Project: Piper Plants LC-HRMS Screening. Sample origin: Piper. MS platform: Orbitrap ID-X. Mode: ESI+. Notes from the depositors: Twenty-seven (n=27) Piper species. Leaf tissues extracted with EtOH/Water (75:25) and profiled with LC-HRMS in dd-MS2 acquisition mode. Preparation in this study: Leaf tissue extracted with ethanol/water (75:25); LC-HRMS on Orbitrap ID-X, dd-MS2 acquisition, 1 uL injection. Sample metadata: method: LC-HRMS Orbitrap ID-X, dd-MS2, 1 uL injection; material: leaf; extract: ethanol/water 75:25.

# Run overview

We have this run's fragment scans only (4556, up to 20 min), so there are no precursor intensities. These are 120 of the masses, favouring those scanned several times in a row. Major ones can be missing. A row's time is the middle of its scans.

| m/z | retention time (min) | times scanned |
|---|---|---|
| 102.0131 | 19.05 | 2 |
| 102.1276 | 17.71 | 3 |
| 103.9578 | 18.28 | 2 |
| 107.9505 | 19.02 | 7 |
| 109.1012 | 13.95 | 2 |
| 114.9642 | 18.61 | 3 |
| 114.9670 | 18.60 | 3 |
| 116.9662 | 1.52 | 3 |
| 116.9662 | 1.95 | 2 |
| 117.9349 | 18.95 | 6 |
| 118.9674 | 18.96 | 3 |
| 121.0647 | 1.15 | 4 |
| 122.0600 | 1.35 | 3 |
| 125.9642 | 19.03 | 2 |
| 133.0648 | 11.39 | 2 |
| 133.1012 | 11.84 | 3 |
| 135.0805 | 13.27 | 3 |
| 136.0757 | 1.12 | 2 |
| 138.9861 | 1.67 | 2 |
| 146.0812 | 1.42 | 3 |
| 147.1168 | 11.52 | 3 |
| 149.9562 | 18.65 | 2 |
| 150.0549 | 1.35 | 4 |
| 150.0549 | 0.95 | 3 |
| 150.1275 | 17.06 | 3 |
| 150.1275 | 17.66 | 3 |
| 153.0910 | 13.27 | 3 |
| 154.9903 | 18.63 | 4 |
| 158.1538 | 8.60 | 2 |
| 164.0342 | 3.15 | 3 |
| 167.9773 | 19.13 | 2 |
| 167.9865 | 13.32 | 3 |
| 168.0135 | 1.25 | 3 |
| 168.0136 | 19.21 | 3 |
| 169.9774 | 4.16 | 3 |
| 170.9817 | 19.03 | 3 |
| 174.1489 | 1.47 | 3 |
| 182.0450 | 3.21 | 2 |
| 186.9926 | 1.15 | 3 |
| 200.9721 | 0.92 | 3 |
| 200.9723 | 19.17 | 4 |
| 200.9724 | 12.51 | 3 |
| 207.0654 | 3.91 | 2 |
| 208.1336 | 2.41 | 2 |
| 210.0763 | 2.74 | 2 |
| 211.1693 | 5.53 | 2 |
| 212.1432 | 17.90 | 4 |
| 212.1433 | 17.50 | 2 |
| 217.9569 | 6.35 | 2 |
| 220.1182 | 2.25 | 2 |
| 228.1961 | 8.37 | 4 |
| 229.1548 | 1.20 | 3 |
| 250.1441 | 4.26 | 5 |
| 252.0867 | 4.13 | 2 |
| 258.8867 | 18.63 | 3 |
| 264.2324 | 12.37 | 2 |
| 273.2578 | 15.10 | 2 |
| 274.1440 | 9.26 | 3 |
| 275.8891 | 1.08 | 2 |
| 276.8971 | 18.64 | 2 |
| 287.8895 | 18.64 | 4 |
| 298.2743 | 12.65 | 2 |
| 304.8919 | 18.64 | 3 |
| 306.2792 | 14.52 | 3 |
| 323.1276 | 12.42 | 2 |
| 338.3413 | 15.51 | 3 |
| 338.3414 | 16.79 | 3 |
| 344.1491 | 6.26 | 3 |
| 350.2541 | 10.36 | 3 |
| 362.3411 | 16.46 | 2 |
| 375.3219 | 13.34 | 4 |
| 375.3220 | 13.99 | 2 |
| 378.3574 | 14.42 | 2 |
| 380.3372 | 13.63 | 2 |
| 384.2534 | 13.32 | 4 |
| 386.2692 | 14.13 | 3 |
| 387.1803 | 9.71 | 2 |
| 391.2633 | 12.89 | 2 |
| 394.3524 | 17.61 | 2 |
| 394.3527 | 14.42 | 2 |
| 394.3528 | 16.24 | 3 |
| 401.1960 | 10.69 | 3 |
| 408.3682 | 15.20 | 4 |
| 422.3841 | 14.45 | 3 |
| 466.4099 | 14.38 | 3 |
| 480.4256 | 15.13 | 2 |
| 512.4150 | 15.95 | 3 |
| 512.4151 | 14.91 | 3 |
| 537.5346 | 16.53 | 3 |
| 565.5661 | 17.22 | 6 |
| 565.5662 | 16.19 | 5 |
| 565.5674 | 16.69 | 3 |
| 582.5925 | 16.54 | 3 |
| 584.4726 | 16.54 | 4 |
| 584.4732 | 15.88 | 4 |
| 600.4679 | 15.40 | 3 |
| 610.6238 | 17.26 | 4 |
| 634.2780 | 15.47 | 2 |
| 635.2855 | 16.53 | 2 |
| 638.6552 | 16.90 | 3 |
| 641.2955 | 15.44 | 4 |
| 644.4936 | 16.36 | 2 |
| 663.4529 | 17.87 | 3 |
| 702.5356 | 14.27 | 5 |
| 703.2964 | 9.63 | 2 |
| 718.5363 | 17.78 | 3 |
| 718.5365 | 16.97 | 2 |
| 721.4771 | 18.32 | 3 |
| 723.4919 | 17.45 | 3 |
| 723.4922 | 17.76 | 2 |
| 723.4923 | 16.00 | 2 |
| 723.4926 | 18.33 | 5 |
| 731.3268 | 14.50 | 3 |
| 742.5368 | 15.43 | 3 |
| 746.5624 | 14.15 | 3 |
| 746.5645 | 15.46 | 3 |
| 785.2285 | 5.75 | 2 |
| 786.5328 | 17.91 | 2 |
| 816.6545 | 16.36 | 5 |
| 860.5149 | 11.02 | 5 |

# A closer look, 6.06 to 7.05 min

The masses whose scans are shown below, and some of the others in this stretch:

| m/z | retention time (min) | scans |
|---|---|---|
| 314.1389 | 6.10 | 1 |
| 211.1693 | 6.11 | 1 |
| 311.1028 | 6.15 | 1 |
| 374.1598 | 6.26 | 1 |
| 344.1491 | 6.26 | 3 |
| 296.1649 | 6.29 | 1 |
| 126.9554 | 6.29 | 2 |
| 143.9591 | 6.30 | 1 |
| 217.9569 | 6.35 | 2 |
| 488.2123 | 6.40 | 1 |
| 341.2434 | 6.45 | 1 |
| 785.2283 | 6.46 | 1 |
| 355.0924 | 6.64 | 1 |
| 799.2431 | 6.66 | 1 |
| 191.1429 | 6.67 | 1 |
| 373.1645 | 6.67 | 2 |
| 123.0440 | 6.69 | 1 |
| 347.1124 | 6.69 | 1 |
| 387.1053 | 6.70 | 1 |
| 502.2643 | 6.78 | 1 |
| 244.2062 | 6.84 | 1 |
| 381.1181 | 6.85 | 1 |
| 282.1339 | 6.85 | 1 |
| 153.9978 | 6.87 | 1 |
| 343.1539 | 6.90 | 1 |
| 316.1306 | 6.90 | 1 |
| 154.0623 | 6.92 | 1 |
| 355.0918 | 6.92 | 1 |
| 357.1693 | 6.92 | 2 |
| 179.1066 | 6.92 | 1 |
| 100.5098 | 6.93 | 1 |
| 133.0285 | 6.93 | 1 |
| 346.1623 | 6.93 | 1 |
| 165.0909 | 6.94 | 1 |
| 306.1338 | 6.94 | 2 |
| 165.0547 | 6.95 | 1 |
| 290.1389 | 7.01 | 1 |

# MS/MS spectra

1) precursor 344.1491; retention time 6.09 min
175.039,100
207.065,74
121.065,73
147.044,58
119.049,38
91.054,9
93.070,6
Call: Putatively N-trans-Sinapoyltyramine (C19H21NO5, [M+H]+): COc1cc(C=CC(=O)NCCc2ccc(O)cc2)cc(OC)c1O.
Peaks:
  91.054 C7H7+ benzyl/tropylium
  93.070 C7H9+
  119.049 C8H7O+
  121.065 C8H9O+ (*CCc1ccc(O)cc1)
  147.044 C9H7O2+ coumaroyl acylium
  175.039 C10H7O3+ (C9H15NO2 lost)
  207.065 C11H11O4+ (*C(=O)C=Cc1cc(OC)c(O)c(OC)c1)

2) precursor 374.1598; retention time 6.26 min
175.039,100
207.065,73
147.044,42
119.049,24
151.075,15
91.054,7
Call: Ion formula C20H24NO6+; adduct and structure open. Class: Cinnamic acids and derivatives.
Peaks:
  91.054 C7H7+
  119.049 C8H7O+
  147.044 C9H7O2+
  151.075 C9H11O2+
  175.039 C10H7O3+ (C10H17NO3 lost)
  207.065 C11H11O4+ (C9H13NO2 lost)

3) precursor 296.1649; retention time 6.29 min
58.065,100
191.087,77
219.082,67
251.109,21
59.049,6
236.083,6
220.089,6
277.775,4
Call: Small ions: 59.049 C3H7O+, 58.065 C3H8N+.

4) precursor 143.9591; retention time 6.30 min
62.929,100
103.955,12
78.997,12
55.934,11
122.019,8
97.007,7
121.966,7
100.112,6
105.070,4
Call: Likely inorganic or metal-containing ion.

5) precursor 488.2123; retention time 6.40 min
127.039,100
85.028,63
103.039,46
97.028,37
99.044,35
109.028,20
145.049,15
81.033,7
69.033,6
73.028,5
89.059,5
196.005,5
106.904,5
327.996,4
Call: Likely formula C22H30O11 ([M+NH4]+, ion C22H34NO11+). Class: Saccharolipids.
Possible structures for C22H30O11 [M+NH4]+ (probability):
  C=CCc1ccc(OC2OC(COC(=O)CC(C)(O)CC(=O)O)C(O)C(O)C2O)c(OC)c1 (in silico): 15%
  other: 85%
Peaks:
  69.033 C4H5O+
  73.028 C3H5O2+
  81.033 C5H5O+
  85.028 C4H5O2+
  89.059 C4H9O2+
  97.028 C5H5O2+
  99.044 C5H7O2+
  103.039 C4H7O3+
  109.028 C6H5O2+
  127.039 C6H7O3+
  145.049 C6H9O4+

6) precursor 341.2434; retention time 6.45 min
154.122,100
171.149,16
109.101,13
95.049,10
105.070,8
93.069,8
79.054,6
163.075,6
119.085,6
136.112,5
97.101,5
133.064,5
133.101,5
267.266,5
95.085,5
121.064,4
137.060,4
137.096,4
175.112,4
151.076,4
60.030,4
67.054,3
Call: Likely formula C18H32N2O4 ([M+H]+, ion C18H33N2O4+).
Peaks:
  79.054 C6H7+
  93.069 C7H9+
  95.049 C6H7O+
  95.085 C7H11+
  97.101 C7H13+
  105.070 C8H9+
  109.101 C8H13+
  119.085 C9H11+
  121.064 C8H9O+
  133.064 C9H9O+
  133.101 C10H13+
  136.112 C9H14N+
  137.060 C8H9O2+
  137.096 C9H13O+
  154.122 C9H16NO+ (C9H17NO3 lost)
  163.075 C10H11O2+
  171.149 C9H19N2O+ (C9H14O3 lost)

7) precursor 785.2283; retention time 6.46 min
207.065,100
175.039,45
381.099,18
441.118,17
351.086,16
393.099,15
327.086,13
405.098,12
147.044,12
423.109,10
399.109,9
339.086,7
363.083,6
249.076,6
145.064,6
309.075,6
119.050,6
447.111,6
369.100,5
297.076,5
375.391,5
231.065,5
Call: Likely formula C38H40O18 ([M+H]+, ion C38H41O18+). Class: Flavonoids.
Peaks:
  119.050 C8H7O+
  145.064 C10H9O+
  147.044 C9H7O2+
  175.039 C10H7O3+
  207.065 C11H11O4+
  231.065 C13H11O4+
  249.076 C13H13O5+
  297.076 C17H13O5+
  309.075 C18H13O5+
  327.086 C18H15O6+
  339.086 C19H15O6+
  351.086 C20H15O6+
  441.118 C23H21O9+
  447.111 C18H23O13+

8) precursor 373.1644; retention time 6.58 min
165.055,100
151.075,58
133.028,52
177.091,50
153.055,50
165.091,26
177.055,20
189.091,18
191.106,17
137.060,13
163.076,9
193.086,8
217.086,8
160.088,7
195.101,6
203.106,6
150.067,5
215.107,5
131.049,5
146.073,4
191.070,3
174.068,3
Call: Ion formula C21H25O6+; adduct and structure open.
Peaks:
  131.049 C9H7O+
  133.028 C8H5O2+
  137.060 C8H9O2+
  151.075 C9H11O2+
  153.055 C8H9O3+
  163.076 C10H11O2+
  165.055 C9H9O3+
  165.091 C10H13O2+
  177.055 C10H9O3+ (C11H16O3 lost)
  177.091 C11H13O2+ (C10H12O4 lost)
  189.091 C12H13O2+ (C9H12O4 lost)
  191.106 C12H15O2+ (C9H10O4 lost)
  193.086 C11H13O3+ (C10H12O3 lost)
  195.101 C11H15O3+ (C10H10O3 lost)
  203.106 C13H15O2+ (C8H10O4 lost)
  215.107 C14H15O2+ (C7H10O4 lost)
  217.086 C13H13O3+ (C8H12O3 lost)

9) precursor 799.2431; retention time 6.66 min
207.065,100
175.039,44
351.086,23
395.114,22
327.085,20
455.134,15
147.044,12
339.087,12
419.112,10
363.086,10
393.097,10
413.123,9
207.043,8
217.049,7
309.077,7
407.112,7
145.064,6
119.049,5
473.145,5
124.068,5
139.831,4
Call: Ion formula probably C39H43O18+.
Peaks:
  119.049 C8H7O+
  145.064 C10H9O+
  147.044 C9H7O2+
  175.039 C10H7O3+
  207.065 C11H11O4+
  217.049 C12H9O4+
  327.085 C18H15O6+
  339.087 C19H15O6+
  351.086 C20H15O6+
  363.086 C21H15O6+
  393.097 C22H17O7+
  407.112 C23H19O7+
  413.123 C22H21O8+
  419.112 C24H19O7+
  455.134 C24H23O9+
  473.145 C24H25O10+

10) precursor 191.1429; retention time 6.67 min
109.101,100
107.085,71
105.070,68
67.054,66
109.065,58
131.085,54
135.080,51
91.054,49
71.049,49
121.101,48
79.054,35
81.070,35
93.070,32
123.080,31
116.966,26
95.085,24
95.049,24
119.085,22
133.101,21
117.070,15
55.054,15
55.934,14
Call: Ion formula C13H19O+; adduct and structure open.
Possible structures for C13H18O [M+H]+ (probability):
  4-(2,6,6-trimethylcyclohex-2-en-1-ylidene)but-3-en-2-one, CC(=O)C=C=C1C(C)=CCCC1(C)C: 23%
  4-(6,6-dimethyl-2-bicyclo[3.1.1]hept-2-enyl)but-3-en-2-one, CC(=O)C=CC1=CCC2CC1C2(C)C: 15%
  other: 62%
Peaks:
  55.054 C4H7+ (C9H12O lost)
  67.054 C5H7+ (C8H12O lost)
  71.049 C4H7O+ (C9H12 lost)
  79.054 C6H7+ (C7H12O lost)
  81.070 C6H9+ (C7H10O lost)
  91.054 C7H7+ (C6H12O lost)
  93.070 C7H9+ (C6H10O lost)
  95.049 C6H7O+ (C7H12 lost)
  95.085 C7H11+ (C6H8O lost)
  105.070 C8H9+ (C5H10O lost)
  107.085 C8H11+ (C5H8O lost)
  109.065 C7H9O+ (C6H10 lost)
  109.101 C8H13+ (C5H6O lost)
  117.070 C9H9+ (C4H10O lost)
  119.085 C9H11+ (C4H8O lost)
  121.101 C9H13+ (C4H6O lost)
  123.080 C8H11O+ (C5H8 lost)
  131.085 C10H11+ (C3H8O lost)
  133.101 C10H13+ (C3H6O lost)
  135.080 C9H11O+ (C4H8 lost)

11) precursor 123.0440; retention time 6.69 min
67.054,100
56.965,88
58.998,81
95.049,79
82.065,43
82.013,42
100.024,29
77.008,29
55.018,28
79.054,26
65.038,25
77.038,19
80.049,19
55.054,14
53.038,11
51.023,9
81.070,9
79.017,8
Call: Ion formula C7H7O2+; adduct and structure open. Possibly formed in the source.

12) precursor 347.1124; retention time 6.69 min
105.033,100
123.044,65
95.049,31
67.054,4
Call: Ion formula C18H19O7+; adduct and structure open. Class: Benzene and substituted derivatives.
Possible structures (probability):
  CC(=O)OC1C=CC2OC2(COC(=O)c2ccccc2)C1OC(C)=O as [M+H]+: 13%
  CC(=O)OC1C=CC(O)C(O)(COC(=O)c2ccccc2)C1OC(C)=O as [M+H-H2O]+: 3%
  other: 84%
Peaks:
  95.049 C6H7O+
  105.033 C7H5O+
  123.044 C7H7O2+

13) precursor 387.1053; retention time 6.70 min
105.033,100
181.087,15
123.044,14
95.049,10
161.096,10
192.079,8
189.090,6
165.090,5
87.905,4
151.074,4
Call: Likely formula C18H20O8 ([M+Na]+, ion C18H20NaO8+). Class: Benzene and substituted derivatives.
Possible structures for C18H20O8 [M+Na]+ (probability):
  CC(=O)OC1C=CC(O)C(O)(COC(=O)c2ccccc2)C1OC(C)=O: 16%
  CC(=O)OC1C=CC(OC(C)=O)C(O)(COC(=O)c2ccccc2)C1O: 5%
  other: 79%
Peaks:
  95.049 C6H7O+
  105.033 C7H5O+
  123.044 C7H7O2+
  151.074 C9H11O2+
  161.096 C11H13O+
  165.090 C10H13O2+
  181.087 C10H13O3+
  189.090 C12H13O2+ (C6H7NaO6 lost)

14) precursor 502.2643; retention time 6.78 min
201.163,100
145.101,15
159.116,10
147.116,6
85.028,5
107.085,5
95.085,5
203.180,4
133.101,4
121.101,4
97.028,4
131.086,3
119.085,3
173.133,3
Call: Likely formula C24H36O10 ([M+NH4]+, ion C24H40NO10+). Class: Prenol lipids.
Peaks:
  85.028 C4H5O2+
  95.085 C7H11+
  107.085 C8H11+
  145.101 C11H13+
  147.116 C11H15+
  159.116 C12H15+
  201.163 C15H21+
  203.180 C15H23+

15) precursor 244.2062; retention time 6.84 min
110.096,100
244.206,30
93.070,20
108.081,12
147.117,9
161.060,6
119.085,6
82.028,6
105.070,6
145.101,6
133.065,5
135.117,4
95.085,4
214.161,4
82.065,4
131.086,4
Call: Ion formula C17H26N+; adduct and structure open.
Peaks:
  93.070 C7H9+ (C10H17N lost)
  95.085 C7H11+ (C10H15N lost)
  105.070 C8H9+ (C9H17N lost)
  108.081 C7H10N+ (C10H16 lost)
  110.096 C7H12N+ (C10H14 lost)
  119.085 C9H11+ (C8H15N lost)
  135.117 C10H15+ (C7H11N lost)
  145.101 C11H13+ (C6H13N lost)
  147.117 C11H15+ (C6H11N lost)
  244.206 precursor

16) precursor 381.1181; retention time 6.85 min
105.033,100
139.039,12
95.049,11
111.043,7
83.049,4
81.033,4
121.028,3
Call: Ion formula probably C18H21O9+.
Peaks:
  95.049 C6H7O+
  105.033 C7H5O+
  111.043 C6H7O2+
  139.039 C7H7O3+

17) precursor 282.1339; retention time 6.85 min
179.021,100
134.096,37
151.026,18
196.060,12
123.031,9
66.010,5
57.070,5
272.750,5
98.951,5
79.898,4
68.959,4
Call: Tentative formulas, best first: C14H20NO5+, score 0.89. If C14H20NO5+: fragments: 196.060 C9H10NO4+, 134.096 C9H12N+, 57.070 C4H9+.

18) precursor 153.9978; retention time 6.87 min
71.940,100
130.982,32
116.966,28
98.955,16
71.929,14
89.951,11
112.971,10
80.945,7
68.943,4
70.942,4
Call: Likely inorganic or metal-containing ion.

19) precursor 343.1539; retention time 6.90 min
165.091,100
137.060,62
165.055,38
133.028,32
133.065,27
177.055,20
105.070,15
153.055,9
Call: Ion formula C20H23O5+; adduct and structure open.
Peaks:
  105.070 C8H9+
  133.028 C8H5O2+
  133.065 C9H9O+
  137.060 C8H9O2+
  153.055 C8H9O3+ (C12H14O2 lost)
  165.055 C9H9O3+ (C11H14O2 lost)
  165.091 C10H13O2+ (C10H10O3 lost)
  177.055 C10H9O3+ (C10H14O2 lost)

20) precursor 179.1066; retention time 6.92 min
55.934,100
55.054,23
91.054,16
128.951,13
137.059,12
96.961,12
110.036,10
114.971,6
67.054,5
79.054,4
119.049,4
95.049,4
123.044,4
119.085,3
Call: Ion formula probably C11H15O2+. Some main peaks are unassigned, so the spectrum may be mixed.

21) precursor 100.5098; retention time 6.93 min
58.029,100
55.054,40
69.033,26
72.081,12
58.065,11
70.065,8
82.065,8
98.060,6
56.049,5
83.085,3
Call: No annotation.

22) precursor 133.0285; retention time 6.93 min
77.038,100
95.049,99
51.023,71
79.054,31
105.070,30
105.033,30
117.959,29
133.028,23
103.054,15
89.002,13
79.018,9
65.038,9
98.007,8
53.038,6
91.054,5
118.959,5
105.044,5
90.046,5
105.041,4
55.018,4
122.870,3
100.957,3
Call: Ion formula C8H5O2+; adduct and structure open.
Possible structures (probability):
  bicyclo[4.2.0]octa-1(6),3,7-triene-2,5-dione, O=c1ccc(=O)c2ccc1=2 as [M+H]+: 15%
  pentalene-1,6-dione, O=c1ccc2ccc(=O)c1=2 as [M+H]+: 13%
  2-carboxybenzaldehyde, O=Cc1ccccc1C(=O)O as [M+H-H2O]+: 4%
  pentalene-1,4-dione, O=c1ccc2c(=O)ccc1=2 as [M+H]+: 3%
  other: 65%
Peaks:
  51.023 C4H3+ (C4H2O2 lost)
  77.038 C6H5+ (C2O2 lost)
  79.018 C5H3O+ (C3H2O lost)
  105.033 C7H5O+ (CO lost)
  133.028 precursor

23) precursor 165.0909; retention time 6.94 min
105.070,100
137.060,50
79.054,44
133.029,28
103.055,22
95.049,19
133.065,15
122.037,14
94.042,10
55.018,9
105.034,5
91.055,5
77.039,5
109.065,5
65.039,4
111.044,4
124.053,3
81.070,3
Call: Tentatively Isoeugenol, CC=Cc1ccc(O)c(OC)c1 or a related isomer (C10H12O2, [M+H]+). Class: Phenols.
Possible structures for C10H12O2 [M+H]+ (probability):
  Isoeugenol, CC=Cc1ccc(O)c(OC)c1: 17%
  2-methoxy-5-[(E)-prop-1-enyl]phenol, CC=Cc1ccc(OC)c(O)c1: 7%
  other: 76%
Peaks:
  55.018 C3H3O+ (C7H10O lost)
  77.039 C6H5+ (C4H8O2 lost)
  79.054 C6H7+ (C4H6O2 lost)
  91.055 C7H7+ (C3H6O2 lost)
  94.042 C6H6O+•
  95.049 C6H7O+ (C4H6O lost)
  103.055 C8H7+ (C2H6O2 lost)
  105.034 C7H5O+ (C3H8O lost)
  105.070 C8H9+ (C2H4O2 lost)
  109.065 C7H9O+ (C3H4O lost)
  122.037 C7H6O2+•
  133.065 C9H9O+ (CH4O lost)

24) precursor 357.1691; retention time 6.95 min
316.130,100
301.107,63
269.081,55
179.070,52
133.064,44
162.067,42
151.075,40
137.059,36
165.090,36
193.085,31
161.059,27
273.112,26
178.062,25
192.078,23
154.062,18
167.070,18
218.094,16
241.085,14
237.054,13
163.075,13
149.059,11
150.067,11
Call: Ion formula C21H25O5+; adduct and structure open.
Peaks:
  133.064 C9H9O+
  137.059 C8H9O2+
  149.059 C9H9O2+
  150.067 C9H10O2+•
  151.075 C9H11O2+
  154.062 C8H10O3+•
  161.059 C10H9O2+ (C11H16O3 lost)
  162.067 C10H10O2+•
  163.075 C10H11O2+ (C11H14O3 lost)
  165.090 C10H13O2+ (C11H12O3 lost)
  167.070 C9H11O3+ (C12H14O2 lost)
  178.062 C10H10O3+•
  179.070 C10H11O3+ (C11H14O2 lost)
  192.078 C11H12O3+•
  193.085 C11H13O3+ (C10H12O2 lost)
  218.094 C13H14O3+•
  241.085 C15H13O3+ (C6H12O2 lost)
  269.081 C16H13O4+ (C5H12O lost)
  273.112 C16H17O4+ (C5H8O lost)
  301.107 C17H17O5+ (C4H8 lost)
  316.130 C18H20O5+•

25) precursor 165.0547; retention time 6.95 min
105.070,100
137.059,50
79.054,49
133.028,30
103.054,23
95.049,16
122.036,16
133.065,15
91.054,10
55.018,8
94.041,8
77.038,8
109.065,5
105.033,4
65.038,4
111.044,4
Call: Ion formula C9H9O3+; adduct and structure open.
Peaks:
  55.018 C3H3O+ (C6H6O2 lost)
  77.038 C6H5+ (C3H4O3 lost)
  79.054 C6H7+ (C3H2O3 lost)
  91.054 C7H7+ (C2H2O3 lost)
  95.049 C6H7O+ (C3H2O2 lost)
  103.054 C8H7+ (CH2O3 lost)
  109.065 C7H9O+ (C2O2 lost)
  122.036 C7H6O2+•
  133.028 C8H5O2+ (CH4O lost)
  137.059 C8H9O2+ (CO lost)

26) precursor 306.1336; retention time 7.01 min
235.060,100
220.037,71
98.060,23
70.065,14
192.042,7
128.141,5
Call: Tentatively COc1c(C=CC(=O)N2CCCC2)cc2c(c1OC)OCO2 or a related isomer (C16H19NO5, [M+H]+).
Possible structures for C16H19NO5 [M+H]+ (probability):
  COc1c(C=CC(=O)N2CCCC2)cc2c(c1OC)OCO2: 29%
  COc1cc(C=CC(=O)N2CCCC2)c(OC)c2c1OCO2: 29%
  other: 42%
Peaks:
  70.065 C4H8N+
  98.060 C5H8NO+
  220.037 C11H8O5+•
  235.060 C12H11O5+ (C4H9N lost)

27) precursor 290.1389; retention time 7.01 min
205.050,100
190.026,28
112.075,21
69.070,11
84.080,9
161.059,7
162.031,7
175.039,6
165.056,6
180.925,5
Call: Tentatively COc1cc2c(cc1C=CC(=O)N1CCCCC1)OCO2 or a related isomer (C16H19NO4, [M+H]+).
Possible structures for C16H19NO4 [M+H]+ (probability):
  COc1cc2c(cc1C=CC(=O)N1CCCCC1)OCO2: 40%
  COc1cc(C=CC(=O)N2CCCCC2)cc2c1OCO2: 4%
  other: 56%
Peaks:
  69.070 C5H9+
  84.080 C5H10N+
  112.075 C6H10NO+ (C10H10O3 lost)
  161.059 C10H9O2+ (C6H11NO2 lost)
  175.039 C10H7O3+ (C6H13NO lost)
  190.026 C10H6O4+•
  205.050 C11H9O4+ (C5H11N lost)

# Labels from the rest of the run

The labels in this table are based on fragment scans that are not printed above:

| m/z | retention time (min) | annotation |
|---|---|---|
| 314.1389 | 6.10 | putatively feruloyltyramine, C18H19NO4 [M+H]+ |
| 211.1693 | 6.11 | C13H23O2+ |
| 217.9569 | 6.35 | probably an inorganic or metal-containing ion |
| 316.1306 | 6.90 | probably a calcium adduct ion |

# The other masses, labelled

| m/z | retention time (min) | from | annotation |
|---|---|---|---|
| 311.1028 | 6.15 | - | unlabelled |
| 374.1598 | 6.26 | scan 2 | C20H24NO6+ |
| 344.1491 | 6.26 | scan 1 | putatively N-trans-Sinapoyltyramine, C19H21NO5 [M+H]+ |
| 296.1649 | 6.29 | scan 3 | unlabelled |
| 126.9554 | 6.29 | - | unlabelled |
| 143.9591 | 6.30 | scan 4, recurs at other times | probably an inorganic or metal-containing ion (perhaps background, or a peak's tail) |
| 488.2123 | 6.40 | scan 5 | probably C22H30O11 [M+NH4]+ |
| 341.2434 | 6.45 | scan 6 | probably C18H32N2O4 [M+H]+ |
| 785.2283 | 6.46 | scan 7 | probably C38H40O18 [M+H]+ |
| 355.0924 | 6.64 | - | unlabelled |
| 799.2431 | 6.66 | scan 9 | tentatively C39H43O18+ |
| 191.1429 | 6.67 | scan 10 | C13H19O+ |
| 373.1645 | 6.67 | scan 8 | C21H25O6+ |
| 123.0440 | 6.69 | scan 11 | probably C7H7O2+ |
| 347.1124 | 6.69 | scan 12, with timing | probably [M+H-H2O]+ of the molecule that gives 387.1053 (C18H20O8) |
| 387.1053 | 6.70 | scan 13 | probably C18H20O8 [M+Na]+ |
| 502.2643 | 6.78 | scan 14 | probably C24H36O10 [M+NH4]+ |
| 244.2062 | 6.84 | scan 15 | C17H26N+ |
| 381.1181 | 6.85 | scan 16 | tentatively C18H21O9+ |
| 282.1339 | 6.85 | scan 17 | unlabelled |
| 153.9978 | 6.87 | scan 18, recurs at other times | probably an inorganic or metal-containing ion (perhaps background, or a peak's tail) |
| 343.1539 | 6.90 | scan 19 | C20H23O5+ |
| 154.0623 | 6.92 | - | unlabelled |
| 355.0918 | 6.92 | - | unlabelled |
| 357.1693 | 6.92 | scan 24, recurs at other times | C21H25O5+ (perhaps background, or a peak's tail) |
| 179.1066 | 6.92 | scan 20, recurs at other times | tentatively C11H15O2+ (the spectrum may be mixed) (perhaps background, or a peak's tail) |
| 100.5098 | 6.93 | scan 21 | unlabelled |
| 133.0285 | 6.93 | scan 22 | C8H5O2+ |
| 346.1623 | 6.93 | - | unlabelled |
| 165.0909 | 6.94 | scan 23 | tentatively Isoeugenol or an isomer, C10H12O2 [M+H]+ |
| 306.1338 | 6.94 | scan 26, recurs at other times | tentatively COc1c(C=CC(=O)N2CCCC2)cc2c(c1OC)OCO2 or an isomer, C16H19NO5 [M+H]+ (perhaps background, or a peak's tail) |
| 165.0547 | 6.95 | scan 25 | C9H9O3+ |
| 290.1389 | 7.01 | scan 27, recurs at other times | tentatively COc1cc2c(cc1C=CC(=O)N1CCCCC1)OCO2 or an isomer, C16H19NO4 [M+H]+ (perhaps background, or a peak's tail) |

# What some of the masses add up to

- At 6.70 min, 2 masses probably come from one molecule, C18H20O8: 387.1053 [M+Na]+ and 347.1124 [M+H-H2O]+.